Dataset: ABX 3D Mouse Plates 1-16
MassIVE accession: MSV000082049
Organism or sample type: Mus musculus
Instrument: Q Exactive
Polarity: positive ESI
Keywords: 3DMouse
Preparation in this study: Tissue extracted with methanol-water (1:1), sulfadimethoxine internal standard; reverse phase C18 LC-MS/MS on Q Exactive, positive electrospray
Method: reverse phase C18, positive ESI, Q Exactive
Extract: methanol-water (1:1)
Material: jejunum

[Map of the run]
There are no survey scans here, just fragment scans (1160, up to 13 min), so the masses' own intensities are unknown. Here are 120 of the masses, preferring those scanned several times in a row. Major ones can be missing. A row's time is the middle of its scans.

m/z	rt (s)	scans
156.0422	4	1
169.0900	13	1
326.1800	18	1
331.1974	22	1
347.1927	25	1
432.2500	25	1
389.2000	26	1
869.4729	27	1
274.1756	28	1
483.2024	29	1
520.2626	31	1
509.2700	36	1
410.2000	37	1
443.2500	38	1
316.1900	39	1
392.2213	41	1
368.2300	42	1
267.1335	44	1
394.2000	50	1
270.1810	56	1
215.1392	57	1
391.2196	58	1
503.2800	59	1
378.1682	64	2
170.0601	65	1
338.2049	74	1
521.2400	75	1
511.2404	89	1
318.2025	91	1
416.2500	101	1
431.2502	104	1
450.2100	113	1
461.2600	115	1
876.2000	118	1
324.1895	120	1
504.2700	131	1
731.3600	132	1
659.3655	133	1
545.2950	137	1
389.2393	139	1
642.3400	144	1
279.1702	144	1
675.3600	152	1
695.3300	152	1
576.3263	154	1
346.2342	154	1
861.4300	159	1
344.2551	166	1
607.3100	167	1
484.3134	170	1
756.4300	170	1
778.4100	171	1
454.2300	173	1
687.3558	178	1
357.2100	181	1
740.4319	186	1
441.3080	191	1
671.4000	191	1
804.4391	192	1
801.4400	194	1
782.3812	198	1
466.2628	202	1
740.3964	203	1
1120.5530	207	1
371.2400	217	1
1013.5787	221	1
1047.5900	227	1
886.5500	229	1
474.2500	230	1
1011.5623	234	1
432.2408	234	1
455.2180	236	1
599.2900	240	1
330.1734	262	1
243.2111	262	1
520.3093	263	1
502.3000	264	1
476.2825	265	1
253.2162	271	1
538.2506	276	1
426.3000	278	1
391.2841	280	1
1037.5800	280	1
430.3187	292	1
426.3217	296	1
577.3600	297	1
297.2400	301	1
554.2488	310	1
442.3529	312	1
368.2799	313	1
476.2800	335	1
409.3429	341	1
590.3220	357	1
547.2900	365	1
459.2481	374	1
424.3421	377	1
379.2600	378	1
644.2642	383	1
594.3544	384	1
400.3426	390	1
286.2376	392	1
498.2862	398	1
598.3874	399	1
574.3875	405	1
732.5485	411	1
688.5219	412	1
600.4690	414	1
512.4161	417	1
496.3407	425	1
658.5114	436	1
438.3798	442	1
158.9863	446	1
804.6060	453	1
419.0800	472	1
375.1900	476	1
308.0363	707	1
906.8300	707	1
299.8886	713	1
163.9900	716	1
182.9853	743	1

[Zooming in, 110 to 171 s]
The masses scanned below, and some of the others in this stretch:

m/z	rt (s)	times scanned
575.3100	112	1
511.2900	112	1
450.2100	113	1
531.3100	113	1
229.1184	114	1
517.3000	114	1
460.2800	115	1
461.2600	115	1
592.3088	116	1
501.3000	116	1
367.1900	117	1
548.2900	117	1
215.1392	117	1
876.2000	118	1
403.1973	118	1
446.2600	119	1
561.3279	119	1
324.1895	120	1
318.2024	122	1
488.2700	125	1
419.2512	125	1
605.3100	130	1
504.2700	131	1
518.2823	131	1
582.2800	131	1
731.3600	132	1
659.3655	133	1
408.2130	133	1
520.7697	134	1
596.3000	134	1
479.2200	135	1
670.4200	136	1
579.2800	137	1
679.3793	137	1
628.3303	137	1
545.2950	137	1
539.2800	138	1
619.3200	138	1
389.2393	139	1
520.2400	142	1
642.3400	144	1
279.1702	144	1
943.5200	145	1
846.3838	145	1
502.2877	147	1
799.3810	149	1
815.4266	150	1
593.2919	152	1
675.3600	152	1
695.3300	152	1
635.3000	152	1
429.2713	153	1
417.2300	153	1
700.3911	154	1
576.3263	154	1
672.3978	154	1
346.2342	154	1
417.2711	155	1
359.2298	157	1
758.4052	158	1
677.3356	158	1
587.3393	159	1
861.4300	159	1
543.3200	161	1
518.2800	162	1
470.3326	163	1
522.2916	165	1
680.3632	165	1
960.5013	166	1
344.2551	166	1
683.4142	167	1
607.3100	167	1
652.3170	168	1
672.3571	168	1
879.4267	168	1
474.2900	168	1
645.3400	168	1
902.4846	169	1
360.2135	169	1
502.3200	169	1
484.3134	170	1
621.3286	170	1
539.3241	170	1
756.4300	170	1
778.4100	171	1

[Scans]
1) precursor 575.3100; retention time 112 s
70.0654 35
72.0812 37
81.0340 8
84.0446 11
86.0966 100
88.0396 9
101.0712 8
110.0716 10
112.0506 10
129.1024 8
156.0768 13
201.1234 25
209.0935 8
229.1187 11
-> By mass alone: 156.0768 C6H10N3O2+, 112.0506 C4H6N3O+, 110.0716 C5H8N3+, 101.0712 C4H9N2O+, 88.0396 C3H6NO2+, 86.0966 C5H12N+, 84.0446 C4H6NO+, 81.0340 C5H5O+, 72.0812 C4H10N+, 70.0654 C4H8N+.

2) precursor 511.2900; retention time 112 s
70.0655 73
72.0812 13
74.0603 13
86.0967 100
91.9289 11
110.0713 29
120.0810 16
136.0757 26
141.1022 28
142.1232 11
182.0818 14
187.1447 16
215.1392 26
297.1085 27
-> By mass alone: 142.1232 C8H16NO+, 120.0810 C8H10N+, 110.0713 C5H8N3+, 86.0967 C5H12N+, 74.0603 C3H8NO+, 72.0812 C4H10N+, 70.0655 C4H8N+.

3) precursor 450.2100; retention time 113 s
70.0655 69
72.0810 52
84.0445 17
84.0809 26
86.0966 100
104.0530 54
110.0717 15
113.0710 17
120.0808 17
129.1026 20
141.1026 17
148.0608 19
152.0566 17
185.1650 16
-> Ion C18H33N4O7S+, likely [M+H]+ of C18H32N4O7S; structure open. (p = 0.91) Class: Polypeptides. The selected precursor is its M+1 isotope peak.

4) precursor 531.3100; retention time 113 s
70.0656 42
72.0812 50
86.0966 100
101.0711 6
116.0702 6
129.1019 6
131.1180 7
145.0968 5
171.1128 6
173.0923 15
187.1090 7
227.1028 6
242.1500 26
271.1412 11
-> By mass alone: 173.0923 C7H13N2O3+, 145.0968 C6H13N2O2+, 131.1180 C6H15N2O+, 116.0702 C5H10NO2+, 101.0711 C4H9N2O+, 86.0966 C5H12N+, 72.0812 C4H10N+, 70.0656 C4H8N+.

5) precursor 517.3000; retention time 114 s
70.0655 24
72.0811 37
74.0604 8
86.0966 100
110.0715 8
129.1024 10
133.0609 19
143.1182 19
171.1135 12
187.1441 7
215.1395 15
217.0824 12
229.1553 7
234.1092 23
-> Ion formula probably C22H41N6O8+. A better scan would help confirm this. (p = 0.66).
Assigned peaks: 70.0655 = C4H8N+ | 72.0811 = C4H10N+ | 74.0604 = C3H8NO+ | 86.0966 = C5H12N+ | 110.0715 = C5H8N3+ | 133.0609 = C4H9N2O3+ | 143.1182 = C7H15N2O+ | 171.1135 = C8H15N2O2+ | 187.1441 = C9H19N2O2+ | 215.1395 = C10H19N2O3+ | 217.0824 = C8H13N2O5+ | 229.1553 = C11H21N2O3+ | 234.1092 = C8H16N3O5+

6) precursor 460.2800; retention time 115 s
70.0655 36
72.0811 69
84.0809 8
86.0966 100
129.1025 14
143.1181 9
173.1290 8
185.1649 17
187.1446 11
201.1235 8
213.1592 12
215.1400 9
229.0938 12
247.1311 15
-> By mass alone: 173.1290 C8H17N2O2+, 143.1181 C7H15N2O+, 86.0966 C5H12N+, 84.0809 C5H10N+, 72.0811 C4H10N+, 70.0655 C4H8N+. Candidate ion formulas, none certain: C25H38N3O5+ 0.39.

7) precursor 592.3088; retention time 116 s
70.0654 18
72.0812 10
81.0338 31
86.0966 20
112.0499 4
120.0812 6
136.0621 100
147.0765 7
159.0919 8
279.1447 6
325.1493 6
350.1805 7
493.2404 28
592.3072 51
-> Ion formula probably C25H43N7NaO8+. Another ion of the same compound would help confirm this. (p = 0.64).
Assigned peaks: 70.0654 = C4H8N+ | 72.0812 = C4H10N+ | 81.0338 = C5H5O+ | 86.0966 = C5H12N+ | 120.0812 = C8H10N+ | 136.0621 = C5H6N5+ | 147.0765 = C5H11N2O3+ | 159.0919 = C10H11N2+ | 325.1493 = C12H22N4NaO5+ | 592.3072 = C25H43N7NaO8+ precursor

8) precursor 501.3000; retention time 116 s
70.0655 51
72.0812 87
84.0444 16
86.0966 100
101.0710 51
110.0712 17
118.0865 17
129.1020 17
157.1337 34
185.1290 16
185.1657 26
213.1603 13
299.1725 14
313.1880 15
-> By mass alone: 157.1337 C8H17N2O+, 118.0865 C5H12NO2+, 110.0712 C5H8N3+, 101.0710 C4H9N2O+, 86.0966 C5H12N+, 84.0444 C4H6NO+, 72.0812 C4H10N+, 70.0655 C4H8N+. Candidate ion formulas, none certain: C25H45N2O6S+ 0.30.

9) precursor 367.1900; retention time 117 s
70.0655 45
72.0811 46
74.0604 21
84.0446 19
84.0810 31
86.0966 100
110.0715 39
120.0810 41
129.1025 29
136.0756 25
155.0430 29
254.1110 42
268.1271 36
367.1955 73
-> By mass alone: 120.0810 C8H10N+, 110.0715 C5H8N3+, 86.0966 C5H12N+, 84.0810 C5H10N+, 84.0446 C4H6NO+, 74.0604 C3H8NO+, 72.0811 C4H10N+, 70.0655 C4H8N+.

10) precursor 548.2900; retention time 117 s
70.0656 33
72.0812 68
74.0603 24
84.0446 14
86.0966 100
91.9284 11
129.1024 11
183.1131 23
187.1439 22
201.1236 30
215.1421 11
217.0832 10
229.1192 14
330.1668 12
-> By mass alone: 86.0966 C5H12N+, 84.0446 C4H6NO+, 74.0603 C3H8NO+, 72.0812 C4H10N+, 70.0656 C4H8N+.

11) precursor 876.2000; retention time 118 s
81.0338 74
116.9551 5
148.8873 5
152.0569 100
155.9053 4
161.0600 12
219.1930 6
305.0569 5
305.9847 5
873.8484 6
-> Ion C30H40N9O18P2+, likely [M+H]+ of C30H39N9O18P2; structure open. (p = 0.82). Class: Pyrimidine nucleotides.
Structure candidates for C30H39N9O18P2 [M+H]+, most likely first: 16% Cc1cn(C2CC(OP(=O)(O)OCC3OC(n4cc(C)c(=O)[nH]c4=O)CC3OP(=O)(O)OCC3OC(n4cnc5c(=O)[nH]c(N)nc54)CC3O)C(CO)O2)c(=O)[nH]c1=O | 12% Cc1cn(C2CC(O)C(COP(=O)(O)OC3CC(n4cnc5c(=O)[nH]c(N)nc54)OC3COP(=O)(O)OC3CC(n4cc(C)c(=O)[nH]c4=O)OC3CO)O2)c(=O)[nH]c1=O | 3% Cc1cn(C2CC(O)C(COP(=O)(O)OC3CC(n4cc(C)c(=O)[nH]c4=O)OC3COP(=O)(O)OC3CC(n4cnc5c(=O)[nH]c(N)nc54)OC3CO)O2)c(=O)[nH]c1=O (in silico) | 69% none of these
Assigned peaks: 81.0338 = C5H5O+ | 152.0569 = C5H6N5O+ | 219.1930 = C8H23N6O+

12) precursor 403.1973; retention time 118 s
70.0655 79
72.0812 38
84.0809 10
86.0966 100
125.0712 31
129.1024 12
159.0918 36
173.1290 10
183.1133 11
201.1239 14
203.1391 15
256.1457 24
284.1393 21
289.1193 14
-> Likely CC(O)C(NC(=O)C(Cc1c[nH]c2ccccc12)NC(=O)C1CCCN1)C(=O)O or a close isomer (C20H26N4O5, [M+H]+). (p = 0.74). Class: Carboxylic acids and derivatives.
Assigned peaks: 70.0655 = C4H8N+ | 72.0812 = C4H10N+ | 84.0809 = C5H10N+ | 86.0966 = C5H12N+ | 125.0712 = C6H9N2O+ | 159.0918 = C10H11N2+ | 173.1290 = C8H17N2O2+ | 183.1133 = C9H15N2O2+ | 201.1239 = C9H17N2O3+ | 203.1391 = C9H19N2O3+ | 256.1457 = C15H18N3O+ | 284.1393 = C16H18N3O2+ | 289.1193 = C15H17N2O4+

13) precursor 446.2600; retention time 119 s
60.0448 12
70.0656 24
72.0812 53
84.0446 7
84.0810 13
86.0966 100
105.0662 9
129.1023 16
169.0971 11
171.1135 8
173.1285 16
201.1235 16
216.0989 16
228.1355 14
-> Ion C19H36N5O7+, likely [M+H]+ of C19H35N5O7; structure open. A better scan would help confirm this. (p = 0.81).
Assigned peaks: 60.0448 = C2H6NO+ | 70.0656 = C4H8N+ | 72.0812 = C4H10N+ | 84.0446 = C4H6NO+ | 84.0810 = C5H10N+ | 86.0966 = C5H12N+ | 105.0662 = C3H9N2O2+ | 169.0971 = C8H13N2O2+ | 171.1135 = C8H15N2O2+ | 173.1285 = C8H17N2O2+ | 201.1235 = C9H17N2O3+ | 216.0989 = C8H14N3O4+ | 228.1355 = C10H18N3O3+

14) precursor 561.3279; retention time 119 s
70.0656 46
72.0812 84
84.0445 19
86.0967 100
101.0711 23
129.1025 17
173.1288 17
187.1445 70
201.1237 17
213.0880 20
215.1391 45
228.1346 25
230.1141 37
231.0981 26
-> By mass alone: 173.1288 C8H17N2O2+, 101.0711 C4H9N2O+, 86.0967 C5H12N+, 84.0445 C4H6NO+, 72.0812 C4H10N+, 70.0656 C4H8N+. Candidate ion formulas, none certain: C29H45N4O7+ 0.12.

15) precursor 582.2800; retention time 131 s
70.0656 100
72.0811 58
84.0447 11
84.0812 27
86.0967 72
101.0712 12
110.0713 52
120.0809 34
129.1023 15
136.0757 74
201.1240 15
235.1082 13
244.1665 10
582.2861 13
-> By mass alone: 120.0809 C8H10N+, 110.0713 C5H8N3+, 101.0712 C4H9N2O+, 86.0967 C5H12N+, 84.0812 C5H10N+, 84.0447 C4H6NO+, 72.0811 C4H10N+, 70.0656 C4H8N+.

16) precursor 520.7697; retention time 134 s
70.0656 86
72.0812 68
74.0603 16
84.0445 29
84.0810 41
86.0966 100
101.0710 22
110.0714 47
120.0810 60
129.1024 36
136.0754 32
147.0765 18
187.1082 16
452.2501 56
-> By mass alone: 147.0765 C5H11N2O3+, 120.0810 C8H10N+, 110.0714 C5H8N3+, 101.0710 C4H9N2O+, 86.0966 C5H12N+, 84.0810 C5H10N+, 84.0445 C4H6NO+, 74.0603 C3H8NO+, 72.0812 C4H10N+, 70.0656 C4H8N+.

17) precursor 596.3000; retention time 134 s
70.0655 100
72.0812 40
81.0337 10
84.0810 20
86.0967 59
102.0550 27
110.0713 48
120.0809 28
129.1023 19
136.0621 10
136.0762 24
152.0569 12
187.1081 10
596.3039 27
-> By mass alone: 136.0762 C8H10NO+, 136.0621 C5H6N5+, 120.0809 C8H10N+, 110.0713 C5H8N3+, 102.0550 C4H8NO2+, 86.0967 C5H12N+, 84.0810 C5H10N+, 81.0337 C5H5O+, 72.0812 C4H10N+, 70.0655 C4H8N+.

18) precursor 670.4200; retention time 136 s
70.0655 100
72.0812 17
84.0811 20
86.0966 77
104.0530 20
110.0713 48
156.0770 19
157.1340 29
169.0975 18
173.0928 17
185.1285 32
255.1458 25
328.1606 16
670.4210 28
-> By mass alone: 169.0975 C8H13N2O2+, 157.1340 C8H17N2O+, 156.0770 C6H10N3O2+, 110.0713 C5H8N3+, 86.0966 C5H12N+, 84.0811 C5H10N+, 72.0812 C4H10N+, 70.0655 C4H8N+.

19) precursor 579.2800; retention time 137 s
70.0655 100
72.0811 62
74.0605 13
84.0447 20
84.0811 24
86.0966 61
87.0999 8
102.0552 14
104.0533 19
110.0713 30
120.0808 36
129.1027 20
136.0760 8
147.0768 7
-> Ion formula probably C26H39N6O9+. Another ion of the same compound would help confirm this. (p = 0.54).
Assigned peaks: 70.0655 = C4H8N+ | 72.0811 = C4H10N+ | 74.0605 = C3H8NO+ | 84.0447 = C4H6NO+ | 84.0811 = C5H10N+ | 86.0966 = C5H12N+ | 102.0552 = C4H8NO2+ | 110.0713 = C5H8N3+ | 120.0808 = C8H10N+ | 136.0760 = C8H10NO+ | 147.0768 = C5H11N2O3+

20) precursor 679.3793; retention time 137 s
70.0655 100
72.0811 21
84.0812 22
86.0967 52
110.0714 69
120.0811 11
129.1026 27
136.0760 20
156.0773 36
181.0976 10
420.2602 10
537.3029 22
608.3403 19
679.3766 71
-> By mass alone: 136.0760 C8H10NO+, 120.0811 C8H10N+, 110.0714 C5H8N3+, 86.0967 C5H12N+, 84.0812 C5H10N+, 72.0811 C4H10N+, 70.0655 C4H8N+.

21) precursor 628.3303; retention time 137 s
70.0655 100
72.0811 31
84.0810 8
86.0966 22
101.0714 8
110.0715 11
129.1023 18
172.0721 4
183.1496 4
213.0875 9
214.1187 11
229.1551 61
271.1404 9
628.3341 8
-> Ion C27H46N7O10+, likely [M+H]+ of C27H45N7O10; structure open. (p = 0.84). Class: Polypeptides.
Assigned peaks: 70.0655 = C4H8N+ | 72.0811 = C4H10N+ | 84.0810 = C5H10N+ | 86.0966 = C5H12N+ | 101.0714 = C4H9N2O+ | 110.0715 = C5H8N3+ | 172.0721 = C6H10N3O3+ | 183.1496 = C10H19N2O+ | 213.0875 = C9H13N2O4+ | 214.1187 = C9H16N3O3+ | 229.1551 = C11H21N2O3+ | 628.3341 = C27H46N7O10+ precursor

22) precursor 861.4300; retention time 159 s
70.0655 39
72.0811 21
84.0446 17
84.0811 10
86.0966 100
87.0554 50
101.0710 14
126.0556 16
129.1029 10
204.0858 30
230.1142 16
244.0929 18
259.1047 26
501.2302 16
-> By mass alone: 126.0556 C6H8NO2+, 101.0710 C4H9N2O+, 87.0554 C3H7N2O+, 86.0966 C5H12N+, 84.0811 C5H10N+, 84.0446 C4H6NO+, 72.0811 C4H10N+, 70.0655 C4H8N+.

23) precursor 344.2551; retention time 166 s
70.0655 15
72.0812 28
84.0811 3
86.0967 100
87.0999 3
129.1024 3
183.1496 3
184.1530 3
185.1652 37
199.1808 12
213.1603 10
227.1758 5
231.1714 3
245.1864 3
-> Ion C17H34N3O4+, likely [M+H]+ of C17H33N3O4; structure open. (p = 0.98). Class: Polypeptides.
Structure candidates for C17H33N3O4 [M+H]+, most likely first: 6% Val-Ile-Ile, CCC(C)C(NC(=O)C(NC(=O)C(N)C(C)C)C(C)CC)C(=O)O | 4% Val-Ile-Leu, CCC(C)C(NC(=O)C(N)C(C)C)C(=O)NC(CC(C)C)C(=O)O | 3% Val-Leu-Ile, CCC(C)C(NC(=O)C(CC(C)C)NC(=O)C(N)C(C)C)C(=O)O | 87% none of these
Assigned peaks: 70.0655 = C4H8N+ | 72.0812 = C4H10N+ | 86.0967 = C5H12N+ | 185.1652 = C10H21N2O+ | 199.1808 = C11H23N2O+ | 213.1603 = C11H21N2O2+ | 227.1758 = C12H23N2O2+

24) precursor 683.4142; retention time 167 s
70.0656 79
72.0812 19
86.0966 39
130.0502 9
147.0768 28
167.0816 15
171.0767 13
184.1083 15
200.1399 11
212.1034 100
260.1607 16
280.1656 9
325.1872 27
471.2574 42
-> By mass alone: 171.0767 C7H11N2O3+, 147.0768 C5H11N2O3+, 130.0502 C5H8NO3+, 86.0966 C5H12N+, 72.0812 C4H10N+, 70.0656 C4H8N+.

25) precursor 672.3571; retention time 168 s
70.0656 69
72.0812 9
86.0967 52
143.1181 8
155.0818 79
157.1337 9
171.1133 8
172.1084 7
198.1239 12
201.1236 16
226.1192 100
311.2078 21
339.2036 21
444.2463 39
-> Ion formula probably C29H50N7O11+. (p = 0.62).
Assigned peaks: 70.0656 = C4H8N+ | 72.0812 = C4H10N+ | 86.0967 = C5H12N+ | 143.1181 = C7H15N2O+ | 155.0818 = C7H11N2O2+ | 157.1337 = C8H17N2O+ | 171.1133 = C8H15N2O2+ | 172.1084 = C7H14N3O2+ | 198.1239 = C9H16N3O2+ | 201.1236 = C9H17N2O3+ | 226.1192 = C10H16N3O3+ | 339.2036 = C16H27N4O4+

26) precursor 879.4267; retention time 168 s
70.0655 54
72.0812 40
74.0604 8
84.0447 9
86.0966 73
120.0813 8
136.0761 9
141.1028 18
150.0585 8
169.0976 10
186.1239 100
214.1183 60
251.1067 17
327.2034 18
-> Ion formula probably C39H60N9O14+. The selected precursor is its M+1 isotope peak. (p = 0.55)

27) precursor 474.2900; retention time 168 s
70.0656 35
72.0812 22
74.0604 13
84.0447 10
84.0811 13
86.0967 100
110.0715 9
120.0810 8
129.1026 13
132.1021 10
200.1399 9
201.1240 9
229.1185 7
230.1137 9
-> By mass alone: 132.1021 C6H14NO2+, 120.0810 C8H10N+, 110.0715 C5H8N3+, 86.0967 C5H12N+, 84.0811 C5H10N+, 84.0447 C4H6NO+, 74.0604 C3H8NO+, 72.0812 C4H10N+, 70.0656 C4H8N+.

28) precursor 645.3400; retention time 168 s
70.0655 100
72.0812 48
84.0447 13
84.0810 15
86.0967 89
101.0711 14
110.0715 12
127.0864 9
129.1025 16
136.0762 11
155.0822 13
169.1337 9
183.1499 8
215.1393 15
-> By mass alone: 136.0762 C8H10NO+, 110.0715 C5H8N3+, 101.0711 C4H9N2O+, 86.0967 C5H12N+, 84.0810 C5H10N+, 84.0447 C4H6NO+, 72.0812 C4H10N+, 70.0655 C4H8N+.

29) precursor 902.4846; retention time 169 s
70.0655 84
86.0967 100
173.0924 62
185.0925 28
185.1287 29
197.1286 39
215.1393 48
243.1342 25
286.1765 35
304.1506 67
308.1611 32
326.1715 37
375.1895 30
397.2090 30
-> Ion formula probably C39H68N9O15+. (p = 0.66).
Assigned peaks: 70.0655 = C4H8N+ | 86.0967 = C5H12N+ | 173.0924 = C7H13N2O3+ | 185.0925 = C8H13N2O3+ | 185.1287 = C9H17N2O2+ | 197.1286 = C10H17N2O2+ | 215.1393 = C10H19N2O3+ | 243.1342 = C11H19N2O4+ | 286.1765 = C13H24N3O4+ | 304.1506 = C12H22N3O6+

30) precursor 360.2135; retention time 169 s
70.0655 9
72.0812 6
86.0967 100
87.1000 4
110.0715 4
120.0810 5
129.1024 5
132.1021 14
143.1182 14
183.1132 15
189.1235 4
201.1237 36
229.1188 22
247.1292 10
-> Ion C16H30N3O6+, likely [M+H]+ of C16H29N3O6; structure open. (p = 0.98).
Structure candidates for C16H29N3O6 [M+H]+, most likely first: 13% Ile-Asp-Ile, CCC(C)C(N)C(=O)NC(CC(=O)O)C(=O)NC(C(=O)O)C(C)CC | 8% Leu-Asp-Ile, CCC(C)C(NC(=O)C(CC(=O)O)NC(=O)C(N)CC(C)C)C(=O)O | 6% Ile-Asp-Leu, CCC(C)C(N)C(=O)NC(CC(=O)O)C(=O)NC(CC(C)C)C(=O)O | 6% Leu-Asp-Leu, CC(C)CC(N)C(=O)NC(CC(=O)O)C(=O)NC(CC(C)C)C(=O)O | 67% none of these
Assigned peaks: 70.0655 = C4H8N+ | 72.0812 = C4H10N+ | 86.0967 = C5H12N+ | 110.0715 = C5H8N3+ | 120.0810 = C8H10N+ | 132.1021 = C6H14NO2+ | 143.1182 = C7H15N2O+ | 183.1132 = C9H15N2O2+ | 189.1235 = C8H17N2O3+ | 201.1237 = C9H17N2O3+ | 229.1188 = C10H17N2O4+ | 247.1292 = C10H19N2O5+

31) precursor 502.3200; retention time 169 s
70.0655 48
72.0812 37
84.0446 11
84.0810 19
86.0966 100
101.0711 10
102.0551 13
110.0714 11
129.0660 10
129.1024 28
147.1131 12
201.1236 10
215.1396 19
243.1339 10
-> By mass alone: 147.1131 C6H15N2O2+, 129.0660 C5H9N2O2+, 110.0714 C5H8N3+, 102.0551 C4H8NO2+, 101.0711 C4H9N2O+, 86.0966 C5H12N+, 84.0810 C5H10N+, 84.0446 C4H6NO+, 72.0812 C4H10N+, 70.0655 C4H8N+.

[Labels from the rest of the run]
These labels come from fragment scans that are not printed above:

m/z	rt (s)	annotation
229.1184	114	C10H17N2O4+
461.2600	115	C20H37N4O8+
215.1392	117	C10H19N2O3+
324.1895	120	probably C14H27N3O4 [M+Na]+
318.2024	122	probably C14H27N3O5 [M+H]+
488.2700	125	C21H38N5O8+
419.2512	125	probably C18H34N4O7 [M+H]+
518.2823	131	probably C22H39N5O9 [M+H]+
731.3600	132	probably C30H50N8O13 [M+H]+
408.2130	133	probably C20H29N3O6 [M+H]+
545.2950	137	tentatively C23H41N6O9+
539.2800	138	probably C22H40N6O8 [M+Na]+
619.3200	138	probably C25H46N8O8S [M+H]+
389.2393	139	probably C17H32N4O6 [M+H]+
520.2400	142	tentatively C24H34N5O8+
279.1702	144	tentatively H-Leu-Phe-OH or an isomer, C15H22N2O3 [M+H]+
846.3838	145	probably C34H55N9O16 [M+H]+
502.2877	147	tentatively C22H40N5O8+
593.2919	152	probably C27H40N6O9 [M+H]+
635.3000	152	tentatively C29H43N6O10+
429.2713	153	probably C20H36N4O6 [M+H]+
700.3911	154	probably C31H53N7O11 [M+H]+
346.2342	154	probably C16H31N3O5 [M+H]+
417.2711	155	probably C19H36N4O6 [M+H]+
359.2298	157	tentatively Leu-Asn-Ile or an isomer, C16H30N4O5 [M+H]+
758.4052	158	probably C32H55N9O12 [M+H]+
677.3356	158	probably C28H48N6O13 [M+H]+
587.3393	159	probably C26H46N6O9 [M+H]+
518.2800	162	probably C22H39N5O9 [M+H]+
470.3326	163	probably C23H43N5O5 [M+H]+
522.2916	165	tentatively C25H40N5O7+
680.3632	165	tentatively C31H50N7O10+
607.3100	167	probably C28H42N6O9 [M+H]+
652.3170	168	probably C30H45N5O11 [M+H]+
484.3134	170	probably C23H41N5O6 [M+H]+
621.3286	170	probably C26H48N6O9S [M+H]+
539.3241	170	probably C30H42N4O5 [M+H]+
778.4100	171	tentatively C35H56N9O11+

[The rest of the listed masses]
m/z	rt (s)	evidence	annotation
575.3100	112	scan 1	unknown
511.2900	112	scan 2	unknown
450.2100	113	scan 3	perhaps an isotope peak of C18H33N4O7S+
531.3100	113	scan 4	unknown
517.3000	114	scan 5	tentatively C22H41N6O8+
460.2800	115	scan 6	unknown
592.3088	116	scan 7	tentatively C25H43N7NaO8+
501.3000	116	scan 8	unknown
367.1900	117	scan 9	unknown
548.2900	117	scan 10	unknown
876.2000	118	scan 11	probably C30H39N9O18P2 [M+H]+
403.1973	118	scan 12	likely CC(O)C(NC(=O)C(Cc1c[nH]c2ccccc12)NC(=O)C1CCCN1)C(=O)O or an isomer, C20H26N4O5 [M+H]+
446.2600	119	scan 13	probably C19H35N5O7 [M+H]+
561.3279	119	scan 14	unknown
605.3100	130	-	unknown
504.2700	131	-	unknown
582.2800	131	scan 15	unknown
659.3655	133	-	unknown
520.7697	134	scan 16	unknown
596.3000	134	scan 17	unknown
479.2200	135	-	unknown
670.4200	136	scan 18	unknown
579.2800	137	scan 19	tentatively C26H39N6O9+
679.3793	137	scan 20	unknown
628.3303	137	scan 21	probably C27H45N7O10 [M+H]+
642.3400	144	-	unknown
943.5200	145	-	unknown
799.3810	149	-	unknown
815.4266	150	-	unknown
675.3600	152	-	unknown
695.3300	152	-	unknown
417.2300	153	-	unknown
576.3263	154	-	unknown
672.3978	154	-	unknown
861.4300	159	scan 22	unknown
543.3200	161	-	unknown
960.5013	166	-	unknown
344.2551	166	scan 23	probably C17H33N3O4 [M+H]+
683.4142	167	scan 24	unknown
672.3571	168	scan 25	tentatively C29H50N7O11+
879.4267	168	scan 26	perhaps an isotope peak of C39H60N9O14+
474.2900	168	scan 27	unknown
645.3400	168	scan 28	unknown
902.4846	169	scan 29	tentatively C39H68N9O15+
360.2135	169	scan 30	probably C16H29N3O6 [M+H]+
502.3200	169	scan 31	unknown
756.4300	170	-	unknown